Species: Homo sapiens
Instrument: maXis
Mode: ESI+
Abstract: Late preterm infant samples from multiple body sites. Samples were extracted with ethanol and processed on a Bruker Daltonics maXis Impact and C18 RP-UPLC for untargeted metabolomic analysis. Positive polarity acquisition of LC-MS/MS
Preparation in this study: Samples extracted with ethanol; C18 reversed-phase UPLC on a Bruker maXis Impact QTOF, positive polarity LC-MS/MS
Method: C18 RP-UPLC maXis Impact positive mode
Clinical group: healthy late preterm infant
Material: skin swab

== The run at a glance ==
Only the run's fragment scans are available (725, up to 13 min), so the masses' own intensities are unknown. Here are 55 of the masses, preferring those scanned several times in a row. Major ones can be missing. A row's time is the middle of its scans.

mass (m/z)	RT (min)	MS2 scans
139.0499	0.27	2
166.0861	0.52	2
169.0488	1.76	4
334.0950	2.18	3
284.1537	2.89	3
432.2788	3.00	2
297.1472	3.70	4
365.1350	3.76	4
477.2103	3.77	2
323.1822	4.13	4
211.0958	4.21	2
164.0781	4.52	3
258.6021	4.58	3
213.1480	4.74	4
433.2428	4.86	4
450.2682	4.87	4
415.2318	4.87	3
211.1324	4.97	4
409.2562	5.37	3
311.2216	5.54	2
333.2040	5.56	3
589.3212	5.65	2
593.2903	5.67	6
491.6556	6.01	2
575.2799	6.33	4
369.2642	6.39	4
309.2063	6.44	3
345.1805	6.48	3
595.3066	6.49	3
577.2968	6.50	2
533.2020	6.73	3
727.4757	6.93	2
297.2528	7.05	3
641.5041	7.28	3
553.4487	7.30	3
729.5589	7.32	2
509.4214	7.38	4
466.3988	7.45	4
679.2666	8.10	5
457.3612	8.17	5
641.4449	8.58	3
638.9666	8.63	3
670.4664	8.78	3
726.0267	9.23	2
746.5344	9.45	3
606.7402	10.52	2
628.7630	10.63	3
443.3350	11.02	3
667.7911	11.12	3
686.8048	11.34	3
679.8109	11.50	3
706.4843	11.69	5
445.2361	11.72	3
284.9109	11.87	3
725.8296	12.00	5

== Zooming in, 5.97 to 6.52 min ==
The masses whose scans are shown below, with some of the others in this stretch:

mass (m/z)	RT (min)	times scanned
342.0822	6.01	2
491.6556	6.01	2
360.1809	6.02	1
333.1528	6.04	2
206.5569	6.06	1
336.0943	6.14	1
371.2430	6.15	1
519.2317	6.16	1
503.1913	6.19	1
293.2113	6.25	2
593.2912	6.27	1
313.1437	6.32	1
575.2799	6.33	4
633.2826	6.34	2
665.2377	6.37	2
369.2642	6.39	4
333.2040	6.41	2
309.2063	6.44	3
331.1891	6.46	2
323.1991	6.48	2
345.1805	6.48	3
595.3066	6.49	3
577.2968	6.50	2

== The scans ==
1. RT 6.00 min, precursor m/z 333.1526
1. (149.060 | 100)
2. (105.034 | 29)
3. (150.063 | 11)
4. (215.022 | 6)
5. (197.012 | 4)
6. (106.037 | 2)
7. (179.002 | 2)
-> [M+NH4]+ of C18H18O5; best candidate, uncertain: Diethylene glycol dibenzoate, O=C(OCCOCCOC(=O)c1ccccc1)c1ccccc1. The selected precursor is its M+1 isotope peak. Estimated probability 0.66.

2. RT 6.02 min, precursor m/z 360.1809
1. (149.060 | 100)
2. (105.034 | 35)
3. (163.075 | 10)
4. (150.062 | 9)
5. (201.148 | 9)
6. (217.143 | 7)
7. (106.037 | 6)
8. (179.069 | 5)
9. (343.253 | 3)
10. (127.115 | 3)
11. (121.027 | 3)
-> Ion formula C20H26NO5+; adduct and structure open. This scan alone may not settle the call. Estimated probability 0.92.
Peak formulas, by exact mass:
m/z 217.143 C11H21O4+ loss of C9H5NO
m/z 201.148 C11H21O3+ loss of C9H5NO2
m/z 179.069 C10H11O3+ loss of C10H15NO2
m/z 163.075 C10H11O2+ loss of C10H15NO3
m/z 149.060 C9H9O2+
m/z 105.034 C7H5O+

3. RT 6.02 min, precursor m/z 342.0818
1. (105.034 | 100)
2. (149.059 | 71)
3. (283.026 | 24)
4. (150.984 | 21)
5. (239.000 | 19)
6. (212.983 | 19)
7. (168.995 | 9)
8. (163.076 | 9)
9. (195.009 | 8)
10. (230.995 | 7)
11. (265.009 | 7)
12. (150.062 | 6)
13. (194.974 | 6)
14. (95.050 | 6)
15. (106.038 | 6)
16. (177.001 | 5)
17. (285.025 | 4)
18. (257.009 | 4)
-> Probably not a sample metabolite as such: calcium adduct ion, CaC17H19N2OCl+. Estimated probability 0.55.

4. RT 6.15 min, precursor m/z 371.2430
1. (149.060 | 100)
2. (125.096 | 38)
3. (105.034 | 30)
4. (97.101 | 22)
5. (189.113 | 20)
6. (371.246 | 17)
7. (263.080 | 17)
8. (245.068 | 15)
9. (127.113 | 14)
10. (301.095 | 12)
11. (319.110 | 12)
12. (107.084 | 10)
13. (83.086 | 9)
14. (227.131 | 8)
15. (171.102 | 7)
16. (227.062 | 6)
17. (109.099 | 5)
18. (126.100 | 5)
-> Best ion formula, uncertain: C20H35O6+. Another ion of the same compound would help confirm this. Estimated probability 0.66.
Peak formulas, by exact mass:
m/z 371.246 precursor
m/z 227.131 C12H19O4+ loss of C8H16O2
m/z 189.113 C9H17O4+ loss of C11H18O2
m/z 171.102 C9H15O3+
m/z 149.060 C9H9O2+
m/z 127.113 C8H15O+
m/z 125.096 C8H13O+
m/z 107.084 C8H11+
m/z 105.034 C7H5O+
m/z 97.101 C7H13+
m/z 83.086 C6H11+

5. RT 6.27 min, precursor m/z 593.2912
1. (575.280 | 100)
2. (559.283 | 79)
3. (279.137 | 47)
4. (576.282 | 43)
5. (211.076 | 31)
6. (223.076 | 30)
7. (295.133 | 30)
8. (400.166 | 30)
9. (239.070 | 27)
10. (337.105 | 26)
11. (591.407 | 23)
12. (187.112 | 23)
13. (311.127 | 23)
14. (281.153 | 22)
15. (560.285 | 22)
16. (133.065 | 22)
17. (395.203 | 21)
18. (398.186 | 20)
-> Precursor loses H2O to 575.280. Formula candidates: C38H41O6+, score 0.71. If C38H41O6+: assigned ions: 575.280 C38H39O5+, 395.203 C28H27O2+, 337.105 C20H17O5+, 311.127 C19H19O4+, 295.133 C19H19O3+, 281.153 C19H21O2+, 279.137 C19H19O2+, 239.070 C15H11O3+, 223.076 C15H11O2+, 211.076 C14H11O2+, 187.112 C13H15O+, 133.065 C9H9O+.

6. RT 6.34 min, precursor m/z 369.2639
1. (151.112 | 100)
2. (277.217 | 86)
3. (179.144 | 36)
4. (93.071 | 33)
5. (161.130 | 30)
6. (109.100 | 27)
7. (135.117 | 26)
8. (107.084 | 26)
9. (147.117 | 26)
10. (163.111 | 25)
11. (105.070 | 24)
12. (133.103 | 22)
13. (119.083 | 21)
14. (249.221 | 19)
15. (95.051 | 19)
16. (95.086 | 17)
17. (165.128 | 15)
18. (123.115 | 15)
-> Probably MG 18:3;O, C21H36O5, as [M+H]+. Estimated probability 0.70.
Peak formulas, by exact mass:
m/z 277.217 C18H29O2+ loss of C3H8O3
m/z 249.221 C17H29O+ loss of C4H8O4
m/z 179.144 C12H19O+ loss of C9H18O4
m/z 165.128 C11H17O+
m/z 163.111 C11H15O+
m/z 151.112 C10H15O+
m/z 147.117 C11H15+
m/z 135.117 C10H15+
m/z 133.103 C10H13+
m/z 123.115 C9H15+
m/z 109.100 C8H13+
m/z 107.084 C8H11+
m/z 105.070 C8H9+
m/z 95.086 C7H11+
m/z 95.051 C6H7O+
m/z 93.071 C7H9+

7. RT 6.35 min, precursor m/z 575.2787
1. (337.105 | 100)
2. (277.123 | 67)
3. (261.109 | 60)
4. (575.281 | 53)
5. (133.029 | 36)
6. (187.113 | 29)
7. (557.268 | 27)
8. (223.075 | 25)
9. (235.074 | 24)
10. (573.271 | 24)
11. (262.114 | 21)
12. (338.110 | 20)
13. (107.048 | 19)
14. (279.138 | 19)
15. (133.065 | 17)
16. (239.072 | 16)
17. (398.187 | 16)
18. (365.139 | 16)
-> Best ion formula, uncertain: C38H39O5+. This scan alone may not settle the call. Estimated probability 0.79.
Peak formulas, by exact mass:
m/z 575.281 precursor
m/z 557.268 C38H37O4+ loss of H2O
m/z 365.139 C22H21O5+
m/z 337.105 C20H17O5+
m/z 279.138 C19H19O2+
m/z 277.123 C19H17O2+
m/z 239.072 C15H11O3+
m/z 235.074 C16H11O2+
m/z 223.075 C15H11O2+
m/z 187.113 C13H15O+
m/z 133.065 C9H9O+
m/z 133.029 C8H5O2+
m/z 107.048 C7H7O+

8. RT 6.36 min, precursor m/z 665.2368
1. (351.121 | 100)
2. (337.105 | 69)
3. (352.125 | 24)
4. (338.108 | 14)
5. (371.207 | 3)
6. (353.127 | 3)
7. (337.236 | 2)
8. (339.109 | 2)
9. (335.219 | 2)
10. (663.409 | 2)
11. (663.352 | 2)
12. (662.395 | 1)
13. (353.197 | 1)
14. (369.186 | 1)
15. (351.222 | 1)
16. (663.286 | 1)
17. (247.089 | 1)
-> Formula candidates: C39H37O10+, score 0.21.

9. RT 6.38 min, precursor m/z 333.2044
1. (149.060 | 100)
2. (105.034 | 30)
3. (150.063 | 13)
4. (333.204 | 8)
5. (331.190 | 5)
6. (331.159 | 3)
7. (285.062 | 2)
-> Best ion formula, uncertain: C20H29O4+. May be an in-source fragment. Estimated probability 0.53.
Peak formulas, by exact mass:
m/z 333.204 precursor
m/z 149.060 C9H9O2+ loss of C11H20O2
m/z 105.034 C7H5O+

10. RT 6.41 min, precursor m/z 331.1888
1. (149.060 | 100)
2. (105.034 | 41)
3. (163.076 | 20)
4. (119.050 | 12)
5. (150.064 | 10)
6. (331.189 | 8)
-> [M+Na]+ of C18H28O4; best candidate, uncertain: 2-(2-heptoxyethoxy)ethyl benzoate, CCCCCCCOCCOCCOC(=O)c1ccccc1. Estimated probability 0.58.
Peak formulas, by exact mass:
m/z 331.189 precursor
m/z 163.076 C10H11O2+ loss of C8H17NaO2
m/z 149.060 C9H9O2+ loss of C9H19NaO2
m/z 119.050 C8H7O+
m/z 105.034 C7H5O+
Candidates for C18H28O4 [M+Na]+, with the chance of each:
58% 2-(2-heptoxyethoxy)ethyl benzoate, CCCCCCCOCCOCCOC(=O)c1ccccc1
42% something else

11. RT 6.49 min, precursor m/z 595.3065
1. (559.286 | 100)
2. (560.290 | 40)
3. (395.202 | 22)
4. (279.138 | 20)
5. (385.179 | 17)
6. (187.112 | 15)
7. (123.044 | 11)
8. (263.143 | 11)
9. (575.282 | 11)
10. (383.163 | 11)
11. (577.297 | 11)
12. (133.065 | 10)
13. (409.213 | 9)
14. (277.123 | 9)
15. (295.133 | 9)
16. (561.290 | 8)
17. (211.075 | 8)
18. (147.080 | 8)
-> Best ion formula, uncertain: C38H43O6+. This scan alone may not settle the call. Estimated probability 0.75.
Peak formulas, by exact mass:
m/z 577.297 C38H41O5+ loss of H2O
m/z 559.286 C38H39O4+ loss of 2 H2O
m/z 409.213 C29H29O2+ loss of C9H14O4
m/z 395.202 C28H27O2+
m/z 385.179 C26H25O3+
m/z 383.163 C26H23O3+
m/z 295.133 C19H19O3+
m/z 279.138 C19H19O2+
m/z 277.123 C19H17O2+
m/z 263.143 C19H19O+
m/z 211.075 C14H11O2+
m/z 187.112 C13H15O+
m/z 147.080 C10H11O+
m/z 133.065 C9H9O+
m/z 123.044 C7H7O2+

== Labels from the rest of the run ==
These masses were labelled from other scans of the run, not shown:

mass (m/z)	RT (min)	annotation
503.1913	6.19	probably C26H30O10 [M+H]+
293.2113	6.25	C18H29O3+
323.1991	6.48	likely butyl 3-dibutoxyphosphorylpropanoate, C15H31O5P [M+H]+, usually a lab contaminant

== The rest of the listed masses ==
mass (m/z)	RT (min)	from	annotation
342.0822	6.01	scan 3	probably a calcium adduct ion
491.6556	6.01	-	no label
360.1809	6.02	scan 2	probably C20H26NO5+
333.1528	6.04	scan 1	perhaps an isotope peak of C18H22NO5+
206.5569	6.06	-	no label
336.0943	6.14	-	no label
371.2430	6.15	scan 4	tentatively C20H35O6+
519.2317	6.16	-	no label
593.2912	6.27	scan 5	no label
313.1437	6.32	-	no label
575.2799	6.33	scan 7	tentatively C38H39O5+
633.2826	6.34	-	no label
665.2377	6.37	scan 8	no label
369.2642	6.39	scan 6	likely MG 18:3;O, C21H36O5 [M+H]+
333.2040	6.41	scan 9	tentatively C20H29O4+
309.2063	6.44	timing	probably [M+H]+ of the molecule that gives 331.1891 (tentatively 2-(2-heptoxyethoxy)ethyl benzoate), usually a lab contaminant
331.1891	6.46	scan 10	tentatively 2-(2-heptoxyethoxy)ethyl benzoate, C18H28O4 [M+Na]+, usually a lab contaminant
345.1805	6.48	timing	probably [M+Na]+ of the molecule that gives 323.1991 (likely butyl 3-dibutoxyphosphorylpropanoate), usually a lab contaminant
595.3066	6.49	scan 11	tentatively C38H43O6+
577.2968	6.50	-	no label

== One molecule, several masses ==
- At 6.46 min, 2 masses probably come from one molecule, tentatively 2-(2-heptoxyethoxy)ethyl benzoate (C18H28O4), usually a lab contaminant: 331.1891 [M+Na]+ and 309.2063 [M+H]+.
- At 6.48 min, 2 masses probably come from one molecule, likely butyl 3-dibutoxyphosphorylpropanoate (C15H31O5P), usually a lab contaminant: 323.1991 [M+H]+ and 345.1805 [M+Na]+.